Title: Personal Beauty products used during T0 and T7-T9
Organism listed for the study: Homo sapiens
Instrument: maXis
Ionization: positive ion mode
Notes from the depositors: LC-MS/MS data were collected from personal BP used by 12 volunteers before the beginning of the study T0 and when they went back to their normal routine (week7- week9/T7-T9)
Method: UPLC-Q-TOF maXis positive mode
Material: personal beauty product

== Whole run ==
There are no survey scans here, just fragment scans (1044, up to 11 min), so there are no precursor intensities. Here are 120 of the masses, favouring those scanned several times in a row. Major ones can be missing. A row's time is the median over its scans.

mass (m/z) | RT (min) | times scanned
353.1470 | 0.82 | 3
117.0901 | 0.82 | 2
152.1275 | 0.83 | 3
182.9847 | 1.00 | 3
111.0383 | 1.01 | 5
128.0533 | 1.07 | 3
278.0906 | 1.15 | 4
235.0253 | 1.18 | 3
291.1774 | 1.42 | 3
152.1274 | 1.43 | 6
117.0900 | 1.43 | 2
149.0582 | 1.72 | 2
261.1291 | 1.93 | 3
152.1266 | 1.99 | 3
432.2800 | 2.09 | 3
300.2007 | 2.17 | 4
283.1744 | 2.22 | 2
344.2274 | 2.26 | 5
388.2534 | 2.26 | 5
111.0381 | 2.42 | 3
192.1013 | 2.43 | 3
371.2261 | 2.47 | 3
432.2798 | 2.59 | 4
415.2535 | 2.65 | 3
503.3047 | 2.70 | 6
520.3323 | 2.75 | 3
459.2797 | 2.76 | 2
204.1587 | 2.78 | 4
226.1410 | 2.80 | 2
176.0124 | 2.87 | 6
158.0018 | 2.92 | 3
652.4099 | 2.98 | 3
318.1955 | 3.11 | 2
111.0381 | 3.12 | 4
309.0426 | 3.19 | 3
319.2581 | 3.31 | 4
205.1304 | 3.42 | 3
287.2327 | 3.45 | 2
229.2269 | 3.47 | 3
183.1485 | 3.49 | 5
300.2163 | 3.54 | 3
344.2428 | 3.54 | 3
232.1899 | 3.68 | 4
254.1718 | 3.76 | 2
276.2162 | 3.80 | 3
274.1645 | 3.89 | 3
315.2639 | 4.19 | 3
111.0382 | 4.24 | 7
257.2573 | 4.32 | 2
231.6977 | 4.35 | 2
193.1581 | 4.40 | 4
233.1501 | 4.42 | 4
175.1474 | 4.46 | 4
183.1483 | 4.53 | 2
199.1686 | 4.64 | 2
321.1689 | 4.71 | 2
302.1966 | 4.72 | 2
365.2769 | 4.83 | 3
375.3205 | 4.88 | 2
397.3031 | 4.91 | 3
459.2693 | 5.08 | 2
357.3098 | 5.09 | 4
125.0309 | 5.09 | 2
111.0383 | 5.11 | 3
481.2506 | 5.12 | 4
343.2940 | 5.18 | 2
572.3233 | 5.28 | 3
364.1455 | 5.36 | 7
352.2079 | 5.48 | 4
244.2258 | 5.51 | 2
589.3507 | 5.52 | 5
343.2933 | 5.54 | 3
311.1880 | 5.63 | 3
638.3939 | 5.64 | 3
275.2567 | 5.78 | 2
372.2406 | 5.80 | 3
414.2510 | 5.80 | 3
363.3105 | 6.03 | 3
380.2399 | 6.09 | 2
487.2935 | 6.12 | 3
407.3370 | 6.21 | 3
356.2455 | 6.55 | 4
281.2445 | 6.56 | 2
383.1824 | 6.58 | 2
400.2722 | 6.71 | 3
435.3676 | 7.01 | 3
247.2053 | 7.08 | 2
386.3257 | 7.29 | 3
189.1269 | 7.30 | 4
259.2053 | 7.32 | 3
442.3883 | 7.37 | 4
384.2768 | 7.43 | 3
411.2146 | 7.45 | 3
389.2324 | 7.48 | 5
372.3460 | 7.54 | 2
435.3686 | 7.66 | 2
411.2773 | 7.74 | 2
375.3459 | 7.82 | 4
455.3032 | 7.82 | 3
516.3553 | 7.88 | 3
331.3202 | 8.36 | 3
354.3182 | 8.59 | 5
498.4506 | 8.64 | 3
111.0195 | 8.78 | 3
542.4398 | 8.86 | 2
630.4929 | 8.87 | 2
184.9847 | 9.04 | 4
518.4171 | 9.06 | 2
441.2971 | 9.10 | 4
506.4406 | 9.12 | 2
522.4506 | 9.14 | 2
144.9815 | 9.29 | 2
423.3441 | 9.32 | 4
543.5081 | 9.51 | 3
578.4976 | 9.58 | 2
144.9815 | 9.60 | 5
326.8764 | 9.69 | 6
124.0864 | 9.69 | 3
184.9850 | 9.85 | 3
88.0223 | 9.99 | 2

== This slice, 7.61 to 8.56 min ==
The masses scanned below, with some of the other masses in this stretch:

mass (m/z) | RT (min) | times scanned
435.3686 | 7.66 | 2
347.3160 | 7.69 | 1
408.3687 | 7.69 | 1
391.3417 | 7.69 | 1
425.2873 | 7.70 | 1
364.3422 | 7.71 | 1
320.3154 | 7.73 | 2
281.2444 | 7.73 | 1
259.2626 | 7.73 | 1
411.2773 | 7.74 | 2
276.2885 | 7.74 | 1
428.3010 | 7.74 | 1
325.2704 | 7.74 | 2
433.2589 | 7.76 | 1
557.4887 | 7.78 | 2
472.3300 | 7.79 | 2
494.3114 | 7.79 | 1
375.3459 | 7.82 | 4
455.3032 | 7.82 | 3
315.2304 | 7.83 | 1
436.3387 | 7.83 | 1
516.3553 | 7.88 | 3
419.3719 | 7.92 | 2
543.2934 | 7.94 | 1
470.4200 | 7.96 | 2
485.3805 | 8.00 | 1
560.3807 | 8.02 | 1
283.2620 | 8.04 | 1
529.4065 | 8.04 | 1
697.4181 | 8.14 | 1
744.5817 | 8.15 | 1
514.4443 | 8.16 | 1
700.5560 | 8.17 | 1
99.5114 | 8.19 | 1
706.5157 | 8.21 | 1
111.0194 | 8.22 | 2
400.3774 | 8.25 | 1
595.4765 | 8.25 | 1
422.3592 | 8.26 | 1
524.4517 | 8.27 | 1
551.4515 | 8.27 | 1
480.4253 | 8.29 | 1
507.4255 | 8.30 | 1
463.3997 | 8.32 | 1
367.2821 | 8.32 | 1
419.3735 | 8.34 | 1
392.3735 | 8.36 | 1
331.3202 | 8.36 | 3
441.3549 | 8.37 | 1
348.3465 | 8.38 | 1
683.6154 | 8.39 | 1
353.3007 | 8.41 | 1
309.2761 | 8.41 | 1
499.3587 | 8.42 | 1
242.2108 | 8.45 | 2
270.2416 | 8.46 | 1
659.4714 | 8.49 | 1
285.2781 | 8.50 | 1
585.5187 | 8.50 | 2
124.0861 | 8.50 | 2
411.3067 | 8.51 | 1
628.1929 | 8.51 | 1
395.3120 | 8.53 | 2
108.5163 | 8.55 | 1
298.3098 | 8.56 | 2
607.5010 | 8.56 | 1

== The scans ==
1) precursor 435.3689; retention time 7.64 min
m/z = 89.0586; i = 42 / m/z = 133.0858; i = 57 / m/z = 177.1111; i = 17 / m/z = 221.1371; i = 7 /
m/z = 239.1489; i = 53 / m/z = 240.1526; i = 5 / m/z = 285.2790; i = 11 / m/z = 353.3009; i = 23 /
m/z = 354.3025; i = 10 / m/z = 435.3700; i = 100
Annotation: Tentatively CCCCCCCCCCCCCCOCCOCCOCCOCCOCCO or a related isomer (C24H50O6, [M+H]+).
Assigned peaks: 239.1489: C10H23O6+ (loss of C14H28); 285.2790: C18H37O2+ (loss of C6H14O4); 435.3700: C24H51O6+ (precursor)
Ranked candidates for C24H50O6 [M+H]+: 0.28 CCCCCCCCCCCCCCOCCOCCOCCOCCOCCO; 0.72 other

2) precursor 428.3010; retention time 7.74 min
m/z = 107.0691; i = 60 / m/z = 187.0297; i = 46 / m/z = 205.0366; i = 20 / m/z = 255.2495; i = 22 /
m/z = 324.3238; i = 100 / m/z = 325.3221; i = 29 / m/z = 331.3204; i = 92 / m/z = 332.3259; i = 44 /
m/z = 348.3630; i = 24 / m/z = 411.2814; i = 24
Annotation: By mass alone: 107.0691 C4H11O3+. No formula scored well. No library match.

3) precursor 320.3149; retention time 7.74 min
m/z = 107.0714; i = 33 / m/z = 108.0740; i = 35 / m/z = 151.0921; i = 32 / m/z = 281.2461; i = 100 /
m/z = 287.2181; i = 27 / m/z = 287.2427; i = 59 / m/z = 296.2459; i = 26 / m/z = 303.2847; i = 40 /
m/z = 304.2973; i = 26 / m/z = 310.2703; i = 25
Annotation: Tentative composition C18H42NO3+. This scan alone may not settle the call. Much of the strong signal is not assigned to this ion.

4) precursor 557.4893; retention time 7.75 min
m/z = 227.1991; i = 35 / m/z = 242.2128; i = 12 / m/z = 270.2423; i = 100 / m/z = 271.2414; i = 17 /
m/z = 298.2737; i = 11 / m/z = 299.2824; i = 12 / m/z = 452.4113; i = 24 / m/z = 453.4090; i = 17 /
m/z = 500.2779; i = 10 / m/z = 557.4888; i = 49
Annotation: Ranked ion formulas (unconfirmed): C32H65N2O5+ 0.31. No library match.

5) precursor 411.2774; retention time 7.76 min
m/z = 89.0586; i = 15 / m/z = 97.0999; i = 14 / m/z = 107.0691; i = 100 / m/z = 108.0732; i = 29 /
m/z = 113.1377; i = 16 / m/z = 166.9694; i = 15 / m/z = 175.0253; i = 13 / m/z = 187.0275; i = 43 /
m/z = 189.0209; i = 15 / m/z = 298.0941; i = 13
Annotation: By mass alone: 107.0691 C4H11O3+, 97.0999 C7H13+, 89.0586 C4H9O2+. No formula scored well. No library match.

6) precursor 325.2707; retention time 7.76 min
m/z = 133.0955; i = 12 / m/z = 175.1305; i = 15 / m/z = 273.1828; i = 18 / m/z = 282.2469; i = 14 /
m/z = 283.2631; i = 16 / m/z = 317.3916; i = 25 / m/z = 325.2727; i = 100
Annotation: Tentative composition C18H38NaO3+. This ion alone may not settle the call.

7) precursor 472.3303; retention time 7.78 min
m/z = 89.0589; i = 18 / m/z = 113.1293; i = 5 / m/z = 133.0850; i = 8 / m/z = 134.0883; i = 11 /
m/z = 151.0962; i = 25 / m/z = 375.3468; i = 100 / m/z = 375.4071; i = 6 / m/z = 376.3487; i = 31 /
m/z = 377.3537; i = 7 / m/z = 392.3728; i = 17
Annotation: The ion is C22H50NO7S+. This ion alone may not settle the call.
Assigned peaks: 89.0589: C4H9O2+; 133.0850: C6H13O3+; 151.0962: C6H15O4+; 375.3468: C22H47O4+ (loss of H3NO3S)

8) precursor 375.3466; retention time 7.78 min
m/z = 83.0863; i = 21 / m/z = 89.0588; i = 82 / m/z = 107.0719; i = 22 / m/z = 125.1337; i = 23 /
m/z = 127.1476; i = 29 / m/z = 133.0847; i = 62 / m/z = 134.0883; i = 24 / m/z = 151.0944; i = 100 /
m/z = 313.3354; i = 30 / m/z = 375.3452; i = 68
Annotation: Likely formula C22H46O4 ([M+H]+, ion C22H47O4+).

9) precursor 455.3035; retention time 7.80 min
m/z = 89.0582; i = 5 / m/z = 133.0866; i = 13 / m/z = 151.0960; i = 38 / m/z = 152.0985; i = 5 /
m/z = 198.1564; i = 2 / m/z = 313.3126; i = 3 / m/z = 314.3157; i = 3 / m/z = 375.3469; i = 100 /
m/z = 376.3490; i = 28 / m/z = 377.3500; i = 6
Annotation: Likely formula C22H46O7S ([M+H]+, ion C22H47O7S+).
Assigned peaks: 89.0582: C4H9O2+; 133.0866: C6H13O3+; 151.0960: C6H15O4+; 375.3469: C22H47O4+ (loss of SO3)
Ranked candidates for C22H46O7S [M+H]+: 0.46 2-[2-(2-hexadecoxyethoxy)ethoxy]ethyl hydrogen sulfate, CCCCCCCCCCCCCCCCOCCOCCOCCOS(=O)(=O)O; 0.54 other

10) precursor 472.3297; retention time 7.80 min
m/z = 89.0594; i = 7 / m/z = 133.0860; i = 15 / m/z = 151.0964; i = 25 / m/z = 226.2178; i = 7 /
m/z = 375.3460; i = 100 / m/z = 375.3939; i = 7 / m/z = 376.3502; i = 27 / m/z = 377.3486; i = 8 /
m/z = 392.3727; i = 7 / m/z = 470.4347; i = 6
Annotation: Elutes with scan 9, and together they fit one molecule, C22H46O7S, as [M+H]+ there and [M+NH4]+ here. So this ion is probably C22H50NO7S+.
Assigned peaks: 89.0594: C4H9O2+; 133.0860: C6H13O3+; 151.0964: C6H15O4+; 226.2178: C14H28NO+; 375.3460: C22H47O4+ (loss of H3NO3S)

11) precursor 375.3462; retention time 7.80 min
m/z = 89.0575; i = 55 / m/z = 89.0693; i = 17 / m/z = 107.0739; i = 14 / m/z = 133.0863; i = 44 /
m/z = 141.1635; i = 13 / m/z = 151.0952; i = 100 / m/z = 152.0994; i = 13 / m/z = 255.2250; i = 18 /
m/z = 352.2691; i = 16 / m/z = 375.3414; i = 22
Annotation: Tentatively 2-[2-(2-hexadecoxyethoxy)ethoxy]ethanol, CCCCCCCCCCCCCCCCOCCOCCOCCO or a related isomer (C22H46O4, [M+H]+).
Assigned peaks: 141.1635: C10H21+; 151.0952: C6H15O4+

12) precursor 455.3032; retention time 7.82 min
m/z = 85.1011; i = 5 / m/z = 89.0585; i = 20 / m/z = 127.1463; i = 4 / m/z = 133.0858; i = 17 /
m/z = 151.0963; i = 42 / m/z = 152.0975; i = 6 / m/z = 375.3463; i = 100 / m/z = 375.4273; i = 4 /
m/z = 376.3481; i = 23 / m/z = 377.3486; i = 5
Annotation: Likely formula C22H46O7S ([M+H]+, ion C22H47O7S+).
Assigned peaks: 85.1011: C6H13+; 89.0585: C4H9O2+; 133.0858: C6H13O3+; 151.0963: C6H15O4+; 375.3463: C22H47O4+ (loss of SO3)
Ranked candidates for C22H46O7S [M+H]+: 0.46 2-[2-(2-hexadecoxyethoxy)ethoxy]ethyl hydrogen sulfate, CCCCCCCCCCCCCCCCOCCOCCOCCOS(=O)(=O)O; 0.54 other

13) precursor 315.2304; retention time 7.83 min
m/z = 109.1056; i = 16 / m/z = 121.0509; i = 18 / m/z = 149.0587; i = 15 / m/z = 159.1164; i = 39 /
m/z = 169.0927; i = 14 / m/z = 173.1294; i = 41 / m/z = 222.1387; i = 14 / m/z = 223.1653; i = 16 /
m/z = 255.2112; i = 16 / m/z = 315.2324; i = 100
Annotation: Tentative composition C21H31O2+. This scan alone may not settle the call. Much of the strong signal is not assigned to this ion.

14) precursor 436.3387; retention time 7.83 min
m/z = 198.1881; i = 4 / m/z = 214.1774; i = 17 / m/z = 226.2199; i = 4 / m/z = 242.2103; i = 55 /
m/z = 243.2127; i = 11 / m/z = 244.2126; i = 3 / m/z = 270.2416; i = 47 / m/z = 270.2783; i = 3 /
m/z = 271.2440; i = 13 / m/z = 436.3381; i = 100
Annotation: No formula scored well. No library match.

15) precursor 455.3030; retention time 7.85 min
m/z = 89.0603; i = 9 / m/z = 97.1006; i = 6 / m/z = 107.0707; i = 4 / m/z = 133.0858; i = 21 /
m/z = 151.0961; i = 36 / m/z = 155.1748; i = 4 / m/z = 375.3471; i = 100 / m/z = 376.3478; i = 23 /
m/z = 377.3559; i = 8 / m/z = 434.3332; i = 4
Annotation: Likely formula C22H46O7S ([M+H]+, ion C22H47O7S+). Class: Organic sulfuric acids and derivatives.
Assigned peaks: 89.0603: C4H9O2+; 97.1006: C7H13+; 107.0707: C4H11O3+; 133.0858: C6H13O3+; 151.0961: C6H15O4+; 375.3471: C22H47O4+ (loss of SO3)
Ranked candidates for C22H46O7S [M+H]+: 0.46 2-[2-(2-hexadecoxyethoxy)ethoxy]ethyl hydrogen sulfate, CCCCCCCCCCCCCCCCOCCOCCOCCOS(=O)(=O)O; 0.54 other

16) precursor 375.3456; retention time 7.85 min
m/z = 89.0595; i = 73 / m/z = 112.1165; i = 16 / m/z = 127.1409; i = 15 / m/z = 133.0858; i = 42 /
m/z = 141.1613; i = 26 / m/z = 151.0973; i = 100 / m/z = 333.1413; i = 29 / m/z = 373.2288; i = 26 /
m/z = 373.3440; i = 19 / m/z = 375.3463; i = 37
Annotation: Tentatively 2-[2-(2-hexadecoxyethoxy)ethoxy]ethanol, CCCCCCCCCCCCCCCCOCCOCCOCCO or a related isomer (C22H46O4, [M+H]+).
Assigned peaks: 151.0973: C6H15O4+

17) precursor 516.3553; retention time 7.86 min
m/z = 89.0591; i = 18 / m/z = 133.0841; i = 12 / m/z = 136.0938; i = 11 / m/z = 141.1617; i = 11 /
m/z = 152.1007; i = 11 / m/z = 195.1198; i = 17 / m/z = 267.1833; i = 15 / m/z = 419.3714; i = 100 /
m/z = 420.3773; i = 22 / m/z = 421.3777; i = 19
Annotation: Tentatively CCCCCCCCCCCCCCCCOCCOCCOCCOCCOS(=O)(=O)O or a related isomer (C24H50O8S, [M+NH4]+). Class: Organic sulfuric acids and derivatives. This scan alone may not settle the call.
Assigned peaks: 89.0591: C4H9O2+; 195.1198: C12H19S+; 419.3714: C24H51O5+ (loss of H3NO3S)

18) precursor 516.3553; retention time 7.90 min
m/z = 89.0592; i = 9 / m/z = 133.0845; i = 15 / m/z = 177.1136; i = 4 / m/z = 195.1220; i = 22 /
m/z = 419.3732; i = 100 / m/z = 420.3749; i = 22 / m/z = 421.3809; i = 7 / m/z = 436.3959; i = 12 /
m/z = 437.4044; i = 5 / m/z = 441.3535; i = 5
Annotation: Tentatively CCCCCCCCCCCCCCCCOCCOCCOCCOCCOS(=O)(=O)O or a related isomer (C24H50O8S, [M+NH4]+).
Assigned peaks: 89.0592: C4H9O2+; 133.0845: C6H13O3+; 177.1136: C8H17O4+; 195.1220: C8H19O5+; 419.3732: C24H51O5+ (loss of H3NO3S)

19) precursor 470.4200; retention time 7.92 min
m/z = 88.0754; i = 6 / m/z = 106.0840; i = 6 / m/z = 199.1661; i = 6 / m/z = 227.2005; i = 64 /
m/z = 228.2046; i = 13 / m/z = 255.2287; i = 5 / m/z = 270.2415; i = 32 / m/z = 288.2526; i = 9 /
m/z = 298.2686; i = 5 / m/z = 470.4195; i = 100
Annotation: Tentative composition C28H56NO4+. This scan alone may not settle the call.
Assigned peaks: 88.0754: C4H10NO+; 227.2005: C14H27O2+; 270.2415: C16H32NO2+; 288.2526: C16H34NO3+ (loss of C12H22O); 470.4195: C28H56NO4+ (precursor)

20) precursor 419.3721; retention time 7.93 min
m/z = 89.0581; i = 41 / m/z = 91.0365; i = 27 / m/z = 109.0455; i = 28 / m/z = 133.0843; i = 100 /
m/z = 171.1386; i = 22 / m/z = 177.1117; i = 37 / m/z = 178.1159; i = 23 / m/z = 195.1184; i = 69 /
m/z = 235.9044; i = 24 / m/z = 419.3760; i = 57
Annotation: The ion is C24H51O5+. This scan alone may not settle the call. Much of the strong signal is not assigned to this ion.

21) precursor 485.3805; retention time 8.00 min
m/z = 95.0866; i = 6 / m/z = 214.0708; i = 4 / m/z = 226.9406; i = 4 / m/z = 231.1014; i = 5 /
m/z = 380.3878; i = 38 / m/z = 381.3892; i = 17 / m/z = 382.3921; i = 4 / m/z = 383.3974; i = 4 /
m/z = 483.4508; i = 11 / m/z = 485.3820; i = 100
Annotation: By mass alone: 95.0866 C7H11+. No formula scored well. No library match.

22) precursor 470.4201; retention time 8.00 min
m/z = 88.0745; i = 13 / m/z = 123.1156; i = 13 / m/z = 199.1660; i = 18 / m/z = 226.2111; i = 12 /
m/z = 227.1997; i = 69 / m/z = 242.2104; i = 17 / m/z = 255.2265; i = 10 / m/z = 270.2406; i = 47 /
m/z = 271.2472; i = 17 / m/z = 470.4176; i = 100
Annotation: Tentative composition C28H56NO4+.
Assigned peaks: 88.0745: C4H10NO+; 123.1156: C9H15+; 227.1997: C14H27O2+; 242.2104: C14H28NO2+; 270.2406: C16H32NO2+; 470.4176: C28H56NO4+ (precursor)

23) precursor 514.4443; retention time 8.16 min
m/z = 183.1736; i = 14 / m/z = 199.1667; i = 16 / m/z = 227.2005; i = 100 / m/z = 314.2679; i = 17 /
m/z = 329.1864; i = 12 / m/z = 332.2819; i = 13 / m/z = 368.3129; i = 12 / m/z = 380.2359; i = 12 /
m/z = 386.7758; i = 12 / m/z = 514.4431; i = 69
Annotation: Ranked ion formulas (unconfirmed): C30H60NO5+ 0.18. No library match.

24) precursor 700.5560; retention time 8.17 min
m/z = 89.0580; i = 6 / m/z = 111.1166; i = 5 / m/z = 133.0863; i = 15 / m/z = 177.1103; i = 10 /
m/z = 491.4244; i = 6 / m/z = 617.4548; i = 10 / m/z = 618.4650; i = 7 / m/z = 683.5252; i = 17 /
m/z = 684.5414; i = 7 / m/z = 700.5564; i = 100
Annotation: Tentatively CCCCCCCCCCCCCCCCOCCOCCOCCOCCOCCOCCOCCOCCOCCOCCO or a related isomer (C36H74O11, [M+NH4]+).

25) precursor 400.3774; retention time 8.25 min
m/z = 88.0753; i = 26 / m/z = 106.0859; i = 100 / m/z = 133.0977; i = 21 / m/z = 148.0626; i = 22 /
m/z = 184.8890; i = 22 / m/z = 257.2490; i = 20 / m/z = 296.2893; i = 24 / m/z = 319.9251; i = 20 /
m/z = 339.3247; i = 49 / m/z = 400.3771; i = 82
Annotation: Tentative composition C24H50NO3+.

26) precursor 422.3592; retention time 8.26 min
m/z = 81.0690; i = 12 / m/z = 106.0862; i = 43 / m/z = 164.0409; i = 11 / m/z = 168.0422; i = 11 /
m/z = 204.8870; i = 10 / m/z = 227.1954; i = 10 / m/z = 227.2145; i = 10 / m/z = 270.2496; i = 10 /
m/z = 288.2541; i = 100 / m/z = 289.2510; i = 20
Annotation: By mass alone: 106.0862 C4H12NO2+. No formula scored well. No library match.

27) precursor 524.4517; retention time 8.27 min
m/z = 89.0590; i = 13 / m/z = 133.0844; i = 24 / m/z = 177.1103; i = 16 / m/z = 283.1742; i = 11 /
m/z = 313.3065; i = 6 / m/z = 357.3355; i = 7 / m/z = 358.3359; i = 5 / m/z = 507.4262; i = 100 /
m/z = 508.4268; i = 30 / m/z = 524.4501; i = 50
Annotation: Likely formula C28H58O7 ([M+NH4]+, ion C28H62NO7+).
Assigned peaks: 283.1742: C12H27O7+; 507.4262: C28H59O7+ (loss of NH3); 524.4501: C28H62NO7+ (precursor)
Ranked candidates for C28H58O7 [M+NH4]+: 0.52 CCCCCCCCCCCCCCCCOCCOCCOCCOCCOCCOCCO; 0.48 other

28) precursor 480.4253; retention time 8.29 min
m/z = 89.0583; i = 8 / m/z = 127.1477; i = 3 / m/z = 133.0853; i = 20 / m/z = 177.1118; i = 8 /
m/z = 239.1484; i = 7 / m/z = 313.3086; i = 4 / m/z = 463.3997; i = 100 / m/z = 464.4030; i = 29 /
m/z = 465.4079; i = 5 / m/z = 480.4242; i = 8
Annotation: Likely formula C26H54O6 ([M+NH4]+, ion C26H58NO6+).
Assigned peaks: 239.1484: C10H23O6+; 463.3997: C26H55O6+ (loss of NH3); 480.4242: C26H58NO6+ (precursor)
Ranked candidates for C26H54O6 [M+NH4]+: 0.46 2-[2-[2-[2-(2-hexadecoxyethoxy)ethoxy]ethoxy]ethoxy]ethanol, CCCCCCCCCCCCCCCCOCCOCCOCCOCCOCCO; 0.54 other

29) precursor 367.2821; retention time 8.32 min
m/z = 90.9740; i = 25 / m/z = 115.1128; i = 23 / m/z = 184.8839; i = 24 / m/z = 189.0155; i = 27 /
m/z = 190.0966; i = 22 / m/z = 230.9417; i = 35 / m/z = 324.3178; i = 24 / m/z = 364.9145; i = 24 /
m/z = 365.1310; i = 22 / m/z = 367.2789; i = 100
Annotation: Tentative composition C20H40NaO4+. This ion alone may not settle the call.

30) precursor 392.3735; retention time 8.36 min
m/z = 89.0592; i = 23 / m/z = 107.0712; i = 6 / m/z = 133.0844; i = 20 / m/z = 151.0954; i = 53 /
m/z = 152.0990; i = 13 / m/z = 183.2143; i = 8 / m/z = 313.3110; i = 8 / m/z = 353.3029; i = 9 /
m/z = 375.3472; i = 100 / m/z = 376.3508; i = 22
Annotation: Likely formula C22H46O4 ([M+NH4]+, ion C22H50NO4+).
Assigned peaks: 107.0712: C4H11O3+; 151.0954: C6H15O4+; 313.3110: C20H41O2+; 375.3472: C22H47O4+ (loss of NH3)
Ranked candidates for C22H46O4 [M+NH4]+: 0.29 2-[2-(2-hexadecoxyethoxy)ethoxy]ethanol, CCCCCCCCCCCCCCCCOCCOCCOCCO; 0.12 2-[2-[2-(2-hexyldecoxy)ethoxy]ethoxy]ethanol, CCCCCCCCC(CCCCCC)COCCOCCOCCO; 0.59 other

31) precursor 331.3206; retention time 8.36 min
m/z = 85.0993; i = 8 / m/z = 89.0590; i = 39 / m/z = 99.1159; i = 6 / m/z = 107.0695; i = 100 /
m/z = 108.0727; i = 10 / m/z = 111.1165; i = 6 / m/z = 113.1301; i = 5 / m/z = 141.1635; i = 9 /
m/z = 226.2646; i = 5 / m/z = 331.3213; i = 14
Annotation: Likely formula C20H42O3 ([M+H]+, ion C20H43O3+).
Assigned peaks: 99.1159: C7H15+; 107.0695: C4H11O3+; 111.1165: C8H15+; 141.1635: C10H21+ (loss of C10H22O3); 331.3213: C20H43O3+ (precursor)
Ranked candidates for C20H42O3 [M+H]+: 0.21 2-(2-hexadecoxyethoxy)ethanol, CCCCCCCCCCCCCCCCOCCOCCO; 0.79 other

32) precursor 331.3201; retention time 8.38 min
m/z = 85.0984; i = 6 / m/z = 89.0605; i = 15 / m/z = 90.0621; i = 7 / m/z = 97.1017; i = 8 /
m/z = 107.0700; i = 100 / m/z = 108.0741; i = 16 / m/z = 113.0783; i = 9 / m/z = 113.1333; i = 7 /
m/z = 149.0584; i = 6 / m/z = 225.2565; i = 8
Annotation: Likely formula C20H42O3 ([M+H]+, ion C20H43O3+).
Assigned peaks: 97.1017: C7H13+; 107.0700: C4H11O3+; 113.1333: C8H17+; 225.2565: C16H33+ (loss of C4H10O3)
Ranked candidates for C20H42O3 [M+H]+: 0.21 2-(2-hexadecoxyethoxy)ethanol, CCCCCCCCCCCCCCCCOCCOCCO; 0.79 other

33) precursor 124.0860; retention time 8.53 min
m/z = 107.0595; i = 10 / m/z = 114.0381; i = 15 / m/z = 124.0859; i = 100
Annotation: Tentative composition C6H10N3+. This scan alone may not settle the call.

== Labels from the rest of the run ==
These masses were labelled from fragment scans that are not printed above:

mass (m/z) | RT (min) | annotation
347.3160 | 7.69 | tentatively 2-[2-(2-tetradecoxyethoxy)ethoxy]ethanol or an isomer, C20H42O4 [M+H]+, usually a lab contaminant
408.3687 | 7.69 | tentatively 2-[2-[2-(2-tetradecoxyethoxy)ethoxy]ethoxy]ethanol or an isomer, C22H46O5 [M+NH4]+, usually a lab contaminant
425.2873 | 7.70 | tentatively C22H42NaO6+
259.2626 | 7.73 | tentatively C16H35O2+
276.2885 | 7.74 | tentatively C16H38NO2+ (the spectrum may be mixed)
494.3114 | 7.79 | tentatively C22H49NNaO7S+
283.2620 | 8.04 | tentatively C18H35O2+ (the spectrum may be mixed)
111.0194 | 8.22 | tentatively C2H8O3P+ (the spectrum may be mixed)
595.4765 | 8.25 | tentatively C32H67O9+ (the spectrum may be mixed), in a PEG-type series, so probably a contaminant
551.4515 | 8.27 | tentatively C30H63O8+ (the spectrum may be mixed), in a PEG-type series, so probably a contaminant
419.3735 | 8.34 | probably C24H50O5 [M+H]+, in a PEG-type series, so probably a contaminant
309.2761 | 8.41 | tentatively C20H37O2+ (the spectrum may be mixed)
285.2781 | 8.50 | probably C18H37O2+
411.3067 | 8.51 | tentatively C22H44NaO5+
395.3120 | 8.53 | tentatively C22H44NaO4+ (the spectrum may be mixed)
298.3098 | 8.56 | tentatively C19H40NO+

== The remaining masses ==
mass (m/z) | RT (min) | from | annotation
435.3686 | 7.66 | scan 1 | tentatively CCCCCCCCCCCCCCOCCOCCOCCOCCOCCO or an isomer, C24H50O6 [M+H]+, usually a lab contaminant
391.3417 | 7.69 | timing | probably [M+H]+ of the molecule that gives 408.3687 (C22H46O5), usually a lab contaminant
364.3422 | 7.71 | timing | probably [M+NH4]+ of the molecule that gives 347.3160 (tentatively 2-[2-(2-tetradecoxyethoxy)ethoxy]ethanol or an isomer), usually a lab contaminant
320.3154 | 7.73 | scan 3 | tentatively C18H42NO3+ (the spectrum may be mixed)
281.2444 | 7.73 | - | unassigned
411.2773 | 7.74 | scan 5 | unassigned
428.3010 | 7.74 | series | likely an ethoxylated polymer, in a series with steps of C2H4O
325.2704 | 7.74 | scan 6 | tentatively C18H38NaO3+
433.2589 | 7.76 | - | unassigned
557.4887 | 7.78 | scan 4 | unassigned
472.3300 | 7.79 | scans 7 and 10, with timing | probably [M+NH4]+ of the molecule that gives 455.3032 (C22H46O7S)
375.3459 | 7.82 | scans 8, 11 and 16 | tentatively 2-[2-(2-hexadecoxyethoxy)ethoxy]ethanol or an isomer, C22H46O4 [M+H]+, usually a lab contaminant
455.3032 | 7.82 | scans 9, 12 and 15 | probably C22H46O7S [M+H]+
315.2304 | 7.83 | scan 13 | tentatively C21H31O2+ (the spectrum may be mixed)
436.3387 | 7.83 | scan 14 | unassigned
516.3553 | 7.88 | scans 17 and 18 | tentatively CCCCCCCCCCCCCCCCOCCOCCOCCOCCOS(=O)(=O)O or an isomer, C24H50O8S [M+NH4]+, usually a lab contaminant
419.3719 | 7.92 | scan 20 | probably C24H51O5+ (the spectrum may be mixed)
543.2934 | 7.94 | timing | probably [M+2Na-H]+ of the molecule that gives 516.3553 (tentatively CCCCCCCCCCCCCCCCOCCOCCOCCOCCOS(=O)(=O)O or an isomer), usually a lab contaminant
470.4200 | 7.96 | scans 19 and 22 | tentatively C28H56NO4+
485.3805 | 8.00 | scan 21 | unassigned
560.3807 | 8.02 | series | likely an ethoxylated polymer, in a series with steps of C2H4O
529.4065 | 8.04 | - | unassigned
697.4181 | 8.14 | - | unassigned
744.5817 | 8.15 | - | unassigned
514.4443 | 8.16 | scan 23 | unassigned
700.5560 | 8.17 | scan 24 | tentatively CCCCCCCCCCCCCCCCOCCOCCOCCOCCOCCOCCOCCOCCOCCOCCO or an isomer, C36H74O11 [M+NH4]+, usually a lab contaminant
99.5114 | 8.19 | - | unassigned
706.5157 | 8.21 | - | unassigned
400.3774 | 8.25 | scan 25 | tentatively C24H50NO3+
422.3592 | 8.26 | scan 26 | unassigned
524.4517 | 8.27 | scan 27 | probably C28H58O7 [M+NH4]+
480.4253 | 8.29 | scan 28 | probably C26H54O6 [M+NH4]+
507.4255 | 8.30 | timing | probably [M+H]+ of the molecule that gives 524.4517 (C28H58O7)
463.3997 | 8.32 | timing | probably [M+H]+ of the molecule that gives 480.4253 (C26H54O6)
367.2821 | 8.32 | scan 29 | tentatively C20H40NaO4+
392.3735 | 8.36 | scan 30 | probably C22H46O4 [M+NH4]+
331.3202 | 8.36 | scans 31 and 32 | probably C20H42O3 [M+H]+
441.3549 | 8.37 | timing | probably [M+Na]+ of the molecule that gives 419.3735 (C24H50O5), in a PEG-type series, so probably a contaminant
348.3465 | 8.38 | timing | probably [M+NH4]+ of the molecule that gives 331.3202 (C20H42O3)
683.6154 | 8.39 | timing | probably [2M+Na]+ of the molecule that gives 331.3202 (C20H42O3)
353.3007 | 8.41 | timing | probably [M+Na]+ of the molecule that gives 331.3202 (C20H42O3)
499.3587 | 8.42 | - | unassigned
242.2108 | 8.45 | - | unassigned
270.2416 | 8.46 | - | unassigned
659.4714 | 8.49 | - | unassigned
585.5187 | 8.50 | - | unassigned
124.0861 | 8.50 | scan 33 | tentatively C6H10N3+
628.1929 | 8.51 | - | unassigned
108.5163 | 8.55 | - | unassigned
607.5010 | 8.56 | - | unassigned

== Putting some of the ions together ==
- At 7.69 min, 2 masses probably come from one molecule, tentatively 2-[2-(2-tetradecoxyethoxy)ethoxy]ethanol or an isomer (C20H42O4), usually a lab contaminant: 347.3160 [M+H]+ and 364.3422 [M+NH4]+.
- At 7.69 min, 2 masses probably come from one molecule, tentatively 2-[2-[2-(2-tetradecoxyethoxy)ethoxy]ethoxy]ethanol or an isomer (C22H46O5), usually a lab contaminant: 408.3687 [M+NH4]+ and 391.3417 [M+H]+.
- At 7.82 min, 2 masses probably come from one molecule, C22H46O7S: 455.3032 [M+H]+ and 472.3300 [M+NH4]+.
- At 7.88 min, 2 masses probably come from one molecule, tentatively CCCCCCCCCCCCCCCCOCCOCCOCCOCCOS(=O)(=O)O or an isomer (C24H50O8S), usually a lab contaminant: 516.3553 [M+NH4]+ and 543.2934 [M+2Na-H]+.
- At 8.27 min, 2 masses probably come from one molecule, C28H58O7: 524.4517 [M+NH4]+ and 507.4255 [M+H]+.
- At 8.29 min, 2 masses probably come from one molecule, C26H54O6: 480.4253 [M+NH4]+ and 463.3997 [M+H]+.
- At 8.34 min, 2 masses probably come from one molecule, C24H50O5, in a PEG-type series, so probably a contaminant: 419.3735 [M+H]+ and 441.3549 [M+Na]+.
- At 8.36 min, 4 masses probably come from one molecule, C20H42O3: 331.3202 [M+H]+, 353.3007 [M+Na]+, 348.3465 [M+NH4]+ and 683.6154 [2M+Na]+.